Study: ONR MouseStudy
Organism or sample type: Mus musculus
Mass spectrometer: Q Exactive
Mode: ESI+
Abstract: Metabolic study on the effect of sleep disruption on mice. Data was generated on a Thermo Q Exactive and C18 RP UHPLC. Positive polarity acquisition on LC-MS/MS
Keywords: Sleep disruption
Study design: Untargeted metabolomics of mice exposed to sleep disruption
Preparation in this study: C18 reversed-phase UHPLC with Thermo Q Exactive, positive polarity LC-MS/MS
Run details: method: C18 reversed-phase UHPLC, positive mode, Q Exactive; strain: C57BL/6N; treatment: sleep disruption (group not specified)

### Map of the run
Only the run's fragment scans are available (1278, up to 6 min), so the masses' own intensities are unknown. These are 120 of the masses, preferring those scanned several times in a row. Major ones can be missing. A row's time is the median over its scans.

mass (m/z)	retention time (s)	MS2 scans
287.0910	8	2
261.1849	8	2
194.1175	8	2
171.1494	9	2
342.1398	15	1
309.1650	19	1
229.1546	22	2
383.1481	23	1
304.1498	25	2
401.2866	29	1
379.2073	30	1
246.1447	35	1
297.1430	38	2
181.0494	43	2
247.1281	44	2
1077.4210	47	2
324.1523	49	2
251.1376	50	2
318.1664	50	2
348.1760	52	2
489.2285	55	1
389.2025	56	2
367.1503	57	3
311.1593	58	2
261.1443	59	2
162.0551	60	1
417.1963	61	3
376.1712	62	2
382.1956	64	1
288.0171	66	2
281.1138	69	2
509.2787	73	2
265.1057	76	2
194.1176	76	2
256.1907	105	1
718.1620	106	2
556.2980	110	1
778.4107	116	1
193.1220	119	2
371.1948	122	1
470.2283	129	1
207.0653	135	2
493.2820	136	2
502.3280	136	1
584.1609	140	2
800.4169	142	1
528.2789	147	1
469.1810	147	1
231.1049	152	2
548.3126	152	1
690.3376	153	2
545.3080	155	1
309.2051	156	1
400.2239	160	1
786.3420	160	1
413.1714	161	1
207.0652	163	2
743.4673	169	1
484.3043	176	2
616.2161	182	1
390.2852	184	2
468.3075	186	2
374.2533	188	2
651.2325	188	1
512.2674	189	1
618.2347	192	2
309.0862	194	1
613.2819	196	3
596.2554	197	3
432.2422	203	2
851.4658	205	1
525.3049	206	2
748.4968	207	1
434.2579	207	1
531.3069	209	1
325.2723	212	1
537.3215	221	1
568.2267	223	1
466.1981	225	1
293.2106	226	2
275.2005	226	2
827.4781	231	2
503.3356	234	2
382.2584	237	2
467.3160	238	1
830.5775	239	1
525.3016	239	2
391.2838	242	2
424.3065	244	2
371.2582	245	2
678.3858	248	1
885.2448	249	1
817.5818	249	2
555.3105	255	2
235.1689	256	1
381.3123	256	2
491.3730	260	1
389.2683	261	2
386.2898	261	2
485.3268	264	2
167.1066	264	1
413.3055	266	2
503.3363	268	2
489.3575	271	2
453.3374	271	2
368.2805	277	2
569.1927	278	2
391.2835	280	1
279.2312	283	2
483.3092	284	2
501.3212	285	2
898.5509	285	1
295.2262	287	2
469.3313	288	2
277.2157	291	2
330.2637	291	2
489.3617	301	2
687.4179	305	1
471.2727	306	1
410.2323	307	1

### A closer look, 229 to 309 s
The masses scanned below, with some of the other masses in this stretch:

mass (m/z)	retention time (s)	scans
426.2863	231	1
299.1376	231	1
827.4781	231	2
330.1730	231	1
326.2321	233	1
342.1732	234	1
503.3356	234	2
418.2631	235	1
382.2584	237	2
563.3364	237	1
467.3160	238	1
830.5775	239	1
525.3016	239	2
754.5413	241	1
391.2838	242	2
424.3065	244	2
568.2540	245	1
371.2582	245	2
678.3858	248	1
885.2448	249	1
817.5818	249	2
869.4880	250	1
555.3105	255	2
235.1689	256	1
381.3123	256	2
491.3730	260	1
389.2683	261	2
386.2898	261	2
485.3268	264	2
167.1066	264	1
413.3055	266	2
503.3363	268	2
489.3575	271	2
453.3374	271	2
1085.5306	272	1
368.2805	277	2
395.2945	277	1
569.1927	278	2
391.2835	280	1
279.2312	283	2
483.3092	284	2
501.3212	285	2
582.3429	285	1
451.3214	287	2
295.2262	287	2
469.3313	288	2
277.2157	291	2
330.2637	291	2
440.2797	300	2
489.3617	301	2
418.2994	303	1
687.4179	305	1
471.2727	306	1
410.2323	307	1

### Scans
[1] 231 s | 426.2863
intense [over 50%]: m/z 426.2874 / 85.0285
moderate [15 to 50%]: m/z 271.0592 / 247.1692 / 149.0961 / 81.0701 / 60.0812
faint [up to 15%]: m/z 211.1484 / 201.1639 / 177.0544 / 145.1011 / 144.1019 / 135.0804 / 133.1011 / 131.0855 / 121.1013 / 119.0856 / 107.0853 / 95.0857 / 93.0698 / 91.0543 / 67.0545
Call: acylcarnitine; CAR 16:3;O2; C23H39NO6; [M+H]+.
Peaks:
- 60.0812 = C3H10N+
- 67.0545 = C5H7+
- 81.0701 = C6H9+
- 85.0285 = C4H5O2+
- 91.0543 = C7H7+
- 93.0698 = C7H9+
- 95.0857 = C7H11+
- 107.0853 = C8H11+
- 119.0856 = C9H11+
- 121.1013 = C9H13+
- 131.0855 = C10H11+
- 133.1011 = C10H13+
- 135.0804 = C9H11O+
- 144.1019 = C7H14NO2+
- 145.1011 = C11H13+
- 149.0961 = C10H13O+
- 177.0544 = C10H9O3+
- 201.1639 = C15H21+
- 211.1484 = C16H19+
- 247.1692 = C16H23O2+ (loss of C7H17NO4)
- 426.2874 = C23H40NO6+ (precursor)

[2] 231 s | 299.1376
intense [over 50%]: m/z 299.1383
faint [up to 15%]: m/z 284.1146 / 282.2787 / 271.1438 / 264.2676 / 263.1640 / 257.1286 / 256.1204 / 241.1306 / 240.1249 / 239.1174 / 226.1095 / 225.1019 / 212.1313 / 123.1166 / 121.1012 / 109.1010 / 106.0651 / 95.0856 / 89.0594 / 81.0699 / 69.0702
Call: Mass differences fit CO to 271.1438, C2H4O2 to 239.1174. Low-mass fragments fit 123.1166 C9H15+, 121.1012 C9H13+, 109.1010 C8H13+, 106.0651 C7H8N+, 95.0856 C7H11+, 89.0594 C4H9O2+, 81.0699 C6H9+, 69.0702 C5H9+. Commonly read as 89.0594 (polyethylene glycol unit), though other structures fit.

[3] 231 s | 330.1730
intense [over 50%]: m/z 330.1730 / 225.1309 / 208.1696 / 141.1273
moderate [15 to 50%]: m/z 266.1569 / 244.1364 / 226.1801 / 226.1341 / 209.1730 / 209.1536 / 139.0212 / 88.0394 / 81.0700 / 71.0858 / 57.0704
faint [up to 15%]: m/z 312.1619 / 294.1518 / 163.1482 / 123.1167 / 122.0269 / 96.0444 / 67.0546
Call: The ion is C16H28NO4S+.
Peaks:
- 57.0704 = C4H9+
- 67.0546 = C5H7+
- 71.0858 = C5H11+
- 81.0700 = C6H9+
- 88.0394 = C3H6NO2+
- 96.0444 = C5H6NO+
- 122.0269 = C3H8NO2S+
- 123.1167 = C9H15+
- 139.0212 = C7H7OS+ (loss of C9H21NO3)
- 141.1273 = C9H17O+ (loss of C7H11NO3S)
- 163.1482 = C12H19+ (loss of C4H9NO4S)
- 208.1696 = C13H22NO+ (loss of C3H6O3S)
- 209.1536 = C13H21O2+ (loss of C3H7NO2S)
- 225.1309 = C13H21OS+ (loss of C3H7NO3)
- 226.1801 = C13H24NO2+ (loss of C3H4O2S)
- 244.1364 = C12H22NO2S+ (loss of C4H6O2)
- 266.1569 = C15H24NOS+ (loss of CH2O2 + H2O)
- 294.1518 = C16H24NO2S+ (loss of 2 H2O)
- 312.1619 = C16H26NO3S+ (loss of H2O)
- 330.1730 = C16H28NO4S+ (precursor)

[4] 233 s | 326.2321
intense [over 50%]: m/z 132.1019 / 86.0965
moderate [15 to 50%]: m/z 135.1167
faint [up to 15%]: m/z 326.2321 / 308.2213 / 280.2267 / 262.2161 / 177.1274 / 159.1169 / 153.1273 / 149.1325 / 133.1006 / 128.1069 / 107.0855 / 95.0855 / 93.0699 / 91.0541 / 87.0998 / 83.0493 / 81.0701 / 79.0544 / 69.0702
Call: C18H32NO4+; most likely C18H31NO4 as [M+H]+. No structure assigned.
Peaks:
- 79.0544 = C6H7+
- 83.0493 = C5H7O+
- 86.0965 = C5H12N+
- 93.0699 = C7H9+
- 107.0855 = C8H11+
- 128.1069 = C7H14NO+ (loss of C11H18O3)
- 132.1019 = C6H14NO2+ (loss of C12H18O2)
- 133.1006 = C10H13+ (loss of C8H19NO4)
- 135.1167 = C10H15+ (loss of C8H17NO4)
- 149.1325 = C11H17+ (loss of C7H15NO4)
- 153.1273 = C10H17O+ (loss of C8H15NO3)
- 159.1169 = C12H15+
- 177.1274 = C12H17O+ (loss of C6H15NO3)
- 262.2161 = C17H28NO+ (loss of CH2O2 + H2O)
- 280.2267 = C17H30NO2+ (loss of CH2O2)
- 308.2213 = C18H30NO3+ (loss of H2O)
- 326.2321 = C18H32NO4+ (precursor)
Structure candidates for C18H31NO4 [M+H]+, most likely first:
- N-<9,10-dihydrojasmonoyl>-(S)-isoleucine, CCCCCC1C(=O)CCC1CC(=O)NC(C(=O)O)C(C)CC 21%
- other 79%

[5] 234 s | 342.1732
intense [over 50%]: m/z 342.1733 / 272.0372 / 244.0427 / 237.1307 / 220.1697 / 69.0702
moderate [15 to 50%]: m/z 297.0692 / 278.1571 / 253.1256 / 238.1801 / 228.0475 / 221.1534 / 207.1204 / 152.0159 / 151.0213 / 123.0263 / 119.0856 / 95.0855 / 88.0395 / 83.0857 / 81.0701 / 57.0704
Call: Mass differences fit CH2O2 + H2O to 278.1571. Low-mass fragments fit 119.0856 C9H11+, 95.0855 C7H11+, 88.0395 C3H6NO2+, 83.0857 C6H11+, 81.0701 C6H9+, 69.0702 C5H9+, 57.0704 C4H9+.

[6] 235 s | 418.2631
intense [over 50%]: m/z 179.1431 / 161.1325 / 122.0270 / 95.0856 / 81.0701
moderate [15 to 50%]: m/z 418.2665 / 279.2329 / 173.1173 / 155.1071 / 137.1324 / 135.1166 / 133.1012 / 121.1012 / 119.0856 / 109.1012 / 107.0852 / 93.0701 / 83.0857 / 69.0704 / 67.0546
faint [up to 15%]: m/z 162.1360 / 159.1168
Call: C21H40NO5S+; most likely C21H39NO5S as [M+H]+. No structure assigned.
Peaks:
- 67.0546 = C5H7+
- 69.0704 = C5H9+
- 81.0701 = C6H9+
- 83.0857 = C6H11+
- 93.0701 = C7H9+
- 95.0856 = C7H11+
- 107.0852 = C8H11+
- 109.1012 = C8H13+
- 119.0856 = C9H11+
- 121.1012 = C9H13+
- 122.0270 = C3H8NO2S+
- 133.1012 = C10H13+
- 135.1166 = C10H15+
- 137.1324 = C10H17+
- 155.1071 = C9H15O2+
- 159.1168 = C12H15+
- 161.1325 = C12H17+
- 173.1173 = C9H17O3+
- 179.1431 = C12H19O+
- 279.2329 = C18H31O2+ (loss of C3H9NO3S)
- 418.2665 = C21H40NO5S+ (precursor)

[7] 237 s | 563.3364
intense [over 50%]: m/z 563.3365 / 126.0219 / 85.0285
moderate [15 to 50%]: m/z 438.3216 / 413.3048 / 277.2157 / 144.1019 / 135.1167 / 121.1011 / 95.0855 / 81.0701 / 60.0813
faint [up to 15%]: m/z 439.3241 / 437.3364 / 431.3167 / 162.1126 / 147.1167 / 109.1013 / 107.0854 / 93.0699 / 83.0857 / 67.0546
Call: C27H51N2O8S+; most likely C27H50N2O8S as [M+H]+. No structure assigned.
Peaks:
- 60.0813 = C3H10N+
- 67.0546 = C5H7+
- 81.0701 = C6H9+
- 83.0857 = C6H11+
- 85.0285 = C4H5O2+
- 93.0699 = C7H9+
- 95.0855 = C7H11+
- 107.0854 = C8H11+
- 109.1013 = C8H13+
- 121.1011 = C9H13+
- 126.0219 = C2H8NO3S+
- 135.1167 = C10H15+
- 144.1019 = C7H14NO2+
- 147.1167 = C11H15+
- 162.1126 = C7H16NO3+
- 277.2157 = C18H29O2+
- 431.3167 = C24H47O4S+ (loss of C3H4N2O4)
- 437.3364 = C25H45N2O4+ (loss of C2H6O4S)
- 438.3216 = C25H44NO5+ (loss of C2H7NO3S)
- 563.3365 = C27H51N2O8S+ (precursor)
Structure candidates for C27H50N2O8S [M+H]+, most likely first:
- C[N+](C)(C)CC(CC(=O)[O-])OC(=O)CCCCCCCC=CCCCCCCCC(=O)NCCS(=O)(=O)O (in silico) 19%
- other 81%

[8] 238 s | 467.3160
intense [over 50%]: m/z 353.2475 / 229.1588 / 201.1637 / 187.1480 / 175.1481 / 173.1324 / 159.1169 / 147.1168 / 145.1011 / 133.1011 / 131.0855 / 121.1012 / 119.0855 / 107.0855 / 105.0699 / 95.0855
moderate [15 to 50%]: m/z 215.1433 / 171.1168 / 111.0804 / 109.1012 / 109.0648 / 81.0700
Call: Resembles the [M+H-H2O]+ spectrum of alisol F (CC1CC(C(O)C(C)(C)O)OC2CC3(C)C(=C12)CC(O)C1C2(C)CCC(=O)C(C)(C)C2CCC13C, m/z 471.3469); the precursor differs by -H4. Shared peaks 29, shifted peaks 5. That gives C30H43O4+. The formula is firmer than the structure.
Peaks:
- 81.0700 = C6H9+
- 95.0855 = C7H11+
- 105.0699 = C8H9+
- 107.0855 = C8H11+
- 109.1012 = C8H13+
- 119.0855 = C9H11+
- 121.1012 = C9H13+
- 131.0855 = C10H11+
- 133.1011 = C10H13+
- 145.1011 = C11H13+
- 147.1168 = C11H15+
- 159.1169 = C12H15+
- 171.1168 = C13H15+
- 173.1324 = C13H17+
- 175.1481 = C13H19+
- 187.1480 = C14H19+
- 201.1637 = C15H21+
- 229.1588 = C16H21O+

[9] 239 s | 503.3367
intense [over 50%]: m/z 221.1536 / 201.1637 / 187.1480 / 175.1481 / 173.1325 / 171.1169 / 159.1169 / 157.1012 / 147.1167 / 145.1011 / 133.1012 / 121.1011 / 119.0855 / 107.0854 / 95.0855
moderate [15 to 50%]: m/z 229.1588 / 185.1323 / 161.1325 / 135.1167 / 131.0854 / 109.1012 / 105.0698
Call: [M+H]+ of C30H46O6. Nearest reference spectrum ilexgeninA, CC1CCC2(C(=O)O)CCC3(C)C(=CCC4C5(C)CCC(O)C(C)(C(=O)O)C5CCC43C)C2C1(C)O; the fit is partial, so an isomer is as likely.
Peaks:
- 95.0855 = C7H11+
- 105.0698 = C8H9+
- 107.0854 = C8H11+
- 109.1012 = C8H13+
- 119.0855 = C9H11+
- 121.1011 = C9H13+
- 131.0854 = C10H11+
- 133.1012 = C10H13+
- 135.1167 = C10H15+
- 145.1011 = C11H13+
- 147.1167 = C11H15+
- 157.1012 = C12H13+
- 159.1169 = C12H15+
- 161.1325 = C12H17+
- 171.1169 = C13H15+
- 173.1325 = C13H17+
- 175.1481 = C13H19+
- 185.1323 = C14H17+
- 187.1480 = C14H19+
- 201.1637 = C15H21+
- 221.1536 = C14H21O2+

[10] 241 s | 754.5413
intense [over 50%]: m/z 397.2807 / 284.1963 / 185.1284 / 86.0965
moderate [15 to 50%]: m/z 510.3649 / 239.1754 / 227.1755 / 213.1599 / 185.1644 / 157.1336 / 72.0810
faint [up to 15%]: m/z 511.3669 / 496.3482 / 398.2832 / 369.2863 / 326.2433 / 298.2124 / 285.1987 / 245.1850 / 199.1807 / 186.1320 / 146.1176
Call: C38H72N7O8+; most likely C38H71N7O8 as [M+H]+. No structure assigned.
Peaks:
- 72.0810 = C4H10N+
- 86.0965 = C5H12N+
- 146.1176 = C7H16NO2+
- 157.1336 = C8H17N2O+
- 185.1284 = C9H17N2O2+
- 185.1644 = C10H21N2O+
- 199.1807 = C11H23N2O+
- 213.1599 = C11H21N2O2+
- 227.1755 = C12H23N2O2+
- 239.1754 = C13H23N2O2+
- 245.1850 = C12H25N2O3+
- 284.1963 = C14H26N3O3+
- 298.2124 = C15H28N3O3+
- 326.2433 = C17H32N3O3+
- 369.2863 = C19H37N4O3+
- 510.3649 = C26H48N5O5+

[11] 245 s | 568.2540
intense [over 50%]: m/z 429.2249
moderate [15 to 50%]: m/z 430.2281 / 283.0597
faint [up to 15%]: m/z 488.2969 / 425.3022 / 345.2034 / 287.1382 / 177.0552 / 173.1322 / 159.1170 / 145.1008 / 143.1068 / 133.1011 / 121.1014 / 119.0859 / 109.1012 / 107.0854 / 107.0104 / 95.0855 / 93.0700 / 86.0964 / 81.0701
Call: C26H43NNaO9S+; most likely C26H43NO9S as [M+Na]+. No structure assigned. This ion alone may not settle the call.
Peaks:
- 95.0855 = C7H11+
- 107.0104 = C4H4NaO2+
- 177.0552 = C10H9O3+
- 345.2034 = C19H30NaO4+
- 488.2969 = C26H43NNaO6+ (loss of SO3)

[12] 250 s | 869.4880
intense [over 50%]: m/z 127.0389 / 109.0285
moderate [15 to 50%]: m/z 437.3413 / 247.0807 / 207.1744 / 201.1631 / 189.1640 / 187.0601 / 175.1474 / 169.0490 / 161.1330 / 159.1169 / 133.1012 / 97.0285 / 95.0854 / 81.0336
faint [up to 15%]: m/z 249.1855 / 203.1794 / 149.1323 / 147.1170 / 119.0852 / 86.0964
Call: Low-mass fragments fit 161.1330 C12H17+, 159.1169 C12H15+, 149.1323 C11H17+, 147.1170 C11H15+, 133.1012 C10H13+, 119.0852 C9H11+, 95.0854 C7H11+, 86.0964 C5H12N+.

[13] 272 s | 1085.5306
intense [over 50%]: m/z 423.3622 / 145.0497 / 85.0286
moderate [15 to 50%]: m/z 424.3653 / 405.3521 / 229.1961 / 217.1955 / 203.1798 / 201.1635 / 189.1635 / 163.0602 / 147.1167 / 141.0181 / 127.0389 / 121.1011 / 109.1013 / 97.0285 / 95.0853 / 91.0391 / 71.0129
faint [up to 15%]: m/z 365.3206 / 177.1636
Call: Low-mass fragments fit 147.1167 C11H15+, 121.1011 C9H13+, 109.1013 C8H13+, 95.0853 C7H11+, 91.0391 C3H7O3+, 85.0286 C4H5O2+, 71.0129 C3H3O2+.

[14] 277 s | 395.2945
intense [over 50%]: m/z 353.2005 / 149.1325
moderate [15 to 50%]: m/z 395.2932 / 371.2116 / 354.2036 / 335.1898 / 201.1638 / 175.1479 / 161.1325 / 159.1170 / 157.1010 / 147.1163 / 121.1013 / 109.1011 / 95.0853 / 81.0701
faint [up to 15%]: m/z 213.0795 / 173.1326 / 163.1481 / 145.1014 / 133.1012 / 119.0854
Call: The ion is C27H39O2+.
Peaks:
- 81.0701 = C6H9+
- 95.0853 = C7H11+
- 109.1011 = C8H13+
- 119.0854 = C9H11+
- 121.1013 = C9H13+
- 133.1012 = C10H13+
- 145.1014 = C11H13+
- 147.1163 = C11H15+
- 149.1325 = C11H17+
- 157.1010 = C12H13+
- 159.1170 = C12H15+
- 161.1325 = C12H17+
- 163.1481 = C12H19+
- 173.1326 = C13H17+
- 175.1479 = C13H19+
- 201.1638 = C15H21+ (loss of C12H18O2)
- 395.2932 = C27H39O2+ (precursor)

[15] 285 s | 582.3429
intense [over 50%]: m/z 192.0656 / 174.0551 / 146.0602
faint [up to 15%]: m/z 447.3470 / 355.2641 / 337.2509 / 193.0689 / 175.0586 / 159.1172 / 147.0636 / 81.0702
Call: Ion formula probably C34H48NO7+.
Peaks:
- 146.0602 = C9H8NO+
- 174.0551 = C10H8NO2+
- 192.0656 = C10H10NO3+

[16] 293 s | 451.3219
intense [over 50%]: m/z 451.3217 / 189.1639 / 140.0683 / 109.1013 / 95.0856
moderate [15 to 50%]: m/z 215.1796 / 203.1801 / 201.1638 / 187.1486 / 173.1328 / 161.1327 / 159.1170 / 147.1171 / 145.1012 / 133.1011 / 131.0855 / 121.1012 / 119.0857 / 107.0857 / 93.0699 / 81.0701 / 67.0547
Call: The ion is C30H43O3+.
Peaks:
- 67.0547 = C5H7+
- 81.0701 = C6H9+
- 93.0699 = C7H9+
- 95.0856 = C7H11+
- 107.0857 = C8H11+
- 109.1013 = C8H13+
- 119.0857 = C9H11+
- 121.1012 = C9H13+
- 131.0855 = C10H11+
- 133.1011 = C10H13+
- 145.1012 = C11H13+
- 147.1171 = C11H15+
- 159.1170 = C12H15+
- 161.1327 = C12H17+
- 173.1328 = C13H17+
- 187.1486 = C14H19+
- 189.1639 = C14H21+
- 201.1638 = C15H21+
- 203.1801 = C15H23+
- 215.1796 = C16H23+
- 451.3217 = C30H43O3+ (precursor)

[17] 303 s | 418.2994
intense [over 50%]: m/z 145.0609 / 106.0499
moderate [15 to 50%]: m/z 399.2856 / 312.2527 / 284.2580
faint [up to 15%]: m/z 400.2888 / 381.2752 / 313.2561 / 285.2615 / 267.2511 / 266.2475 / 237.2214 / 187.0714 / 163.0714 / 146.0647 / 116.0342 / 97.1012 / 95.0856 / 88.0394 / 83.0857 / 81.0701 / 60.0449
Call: Ion formula probably C21H41N2O6+. The selected precursor is its M+1 isotope peak.

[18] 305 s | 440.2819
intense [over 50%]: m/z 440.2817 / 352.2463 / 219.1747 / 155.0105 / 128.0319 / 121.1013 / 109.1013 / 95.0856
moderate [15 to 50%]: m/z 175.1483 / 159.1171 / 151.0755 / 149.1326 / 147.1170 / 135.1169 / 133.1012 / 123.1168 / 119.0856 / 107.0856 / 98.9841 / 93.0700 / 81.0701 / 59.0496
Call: Low-mass fragments fit 159.1171 C12H15+, 149.1326 C11H17+, 147.1170 C11H15+, 135.1169 C10H15+, 133.1012 C10H13+, 123.1168 C9H15+, 121.1013 C9H13+, 119.0856 C9H11+, 109.1013 C8H13+, 107.0856 C8H11+, 95.0856 C7H11+, 93.0700 C7H9+, 81.0701 C6H9+, 59.0496 C3H7O+.

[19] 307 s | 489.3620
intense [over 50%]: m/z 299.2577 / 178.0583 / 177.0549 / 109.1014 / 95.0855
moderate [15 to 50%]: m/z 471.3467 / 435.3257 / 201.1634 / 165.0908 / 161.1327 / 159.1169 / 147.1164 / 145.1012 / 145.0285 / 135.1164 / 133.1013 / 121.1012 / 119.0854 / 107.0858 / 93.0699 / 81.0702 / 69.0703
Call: Low-mass fragments fit 161.1327 C12H17+, 159.1169 C12H15+, 147.1164 C11H15+, 145.1012 C11H13+, 135.1164 C10H15+, 133.1013 C10H13+, 121.1012 C9H13+, 119.0854 C9H11+, 109.1014 C8H13+, 107.0858 C8H11+, 95.0855 C7H11+, 93.0699 C7H9+, 81.0702 C6H9+, 69.0703 C5H9+.

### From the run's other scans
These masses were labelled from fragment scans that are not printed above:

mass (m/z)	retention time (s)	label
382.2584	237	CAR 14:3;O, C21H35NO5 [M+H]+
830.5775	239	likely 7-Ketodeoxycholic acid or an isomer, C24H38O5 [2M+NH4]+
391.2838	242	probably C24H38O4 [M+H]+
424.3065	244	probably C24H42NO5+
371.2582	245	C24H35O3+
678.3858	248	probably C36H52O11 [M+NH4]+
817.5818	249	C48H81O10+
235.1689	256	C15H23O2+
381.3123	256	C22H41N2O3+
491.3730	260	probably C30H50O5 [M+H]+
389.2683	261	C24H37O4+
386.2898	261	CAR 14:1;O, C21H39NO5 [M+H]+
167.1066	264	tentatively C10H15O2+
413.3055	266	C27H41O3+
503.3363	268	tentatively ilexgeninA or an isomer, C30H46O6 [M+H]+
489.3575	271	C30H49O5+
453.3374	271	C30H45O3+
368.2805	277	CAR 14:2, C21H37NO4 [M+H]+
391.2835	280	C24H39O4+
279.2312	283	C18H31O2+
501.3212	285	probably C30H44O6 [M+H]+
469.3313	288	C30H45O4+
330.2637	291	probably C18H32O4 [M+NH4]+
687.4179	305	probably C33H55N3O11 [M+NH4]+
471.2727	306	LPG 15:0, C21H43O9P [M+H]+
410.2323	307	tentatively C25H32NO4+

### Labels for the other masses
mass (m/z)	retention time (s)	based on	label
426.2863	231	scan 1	CAR 16:3;O2, C23H39NO6 [M+H]+
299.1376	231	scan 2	unknown
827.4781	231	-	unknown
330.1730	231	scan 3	C16H28NO4S+
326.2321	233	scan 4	probably C18H31NO4 [M+H]+
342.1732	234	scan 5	unknown
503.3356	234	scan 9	tentatively ilexgeninA or an isomer, C30H46O6 [M+H]+
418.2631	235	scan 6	probably C21H39NO5S [M+H]+
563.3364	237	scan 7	probably C27H50N2O8S [M+H]+
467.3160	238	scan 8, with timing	probably [M+H-2H2O]+ of the molecule that gives 503.3356 (tentatively ilexgeninA or an isomer)
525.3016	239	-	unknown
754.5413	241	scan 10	probably C38H71N7O8 [M+H]+
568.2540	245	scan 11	probably C26H43NO9S [M+Na]+
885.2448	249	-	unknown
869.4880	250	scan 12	unknown
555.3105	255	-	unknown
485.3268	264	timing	probably [M+H-H2O]+ of the molecule that gives 503.3363 (tentatively ilexgeninA or an isomer)
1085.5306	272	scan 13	unknown
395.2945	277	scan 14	C27H39O2+
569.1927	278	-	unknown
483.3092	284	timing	probably [M+H-H2O]+ of the molecule that gives 501.3212 (C30H44O6)
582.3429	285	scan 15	tentatively C34H48NO7+
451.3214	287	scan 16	C30H43O3+
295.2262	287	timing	probably [M+H-H2O]+ of the molecule that gives 330.2637 (C18H32O4)
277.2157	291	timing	probably [M+H-2H2O]+ of the molecule that gives 330.2637 (C18H32O4)
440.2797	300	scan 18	unknown
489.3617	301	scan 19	unknown
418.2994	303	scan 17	perhaps an isotope peak of C21H41N2O6+

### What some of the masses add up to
- At 234 s, 2 masses probably come from one molecule, tentatively ilexgeninA or an isomer (C30H46O6): 503.3356 [M+H]+ and 467.3160 [M+H-2H2O]+.
- At 268 s, 2 masses probably come from one molecule, tentatively ilexgeninA or an isomer (C30H46O6): 503.3363 [M+H]+ and 485.3268 [M+H-H2O]+.
- At 285 s, 2 masses probably come from one molecule, C30H44O6: 501.3212 [M+H]+ and 483.3092 [M+H-H2O]+.
- At 291 s, 3 masses probably come from one molecule, C18H32O4: 330.2637 [M+NH4]+, 295.2262 [M+H-H2O]+ and 277.2157 [M+H-2H2O]+.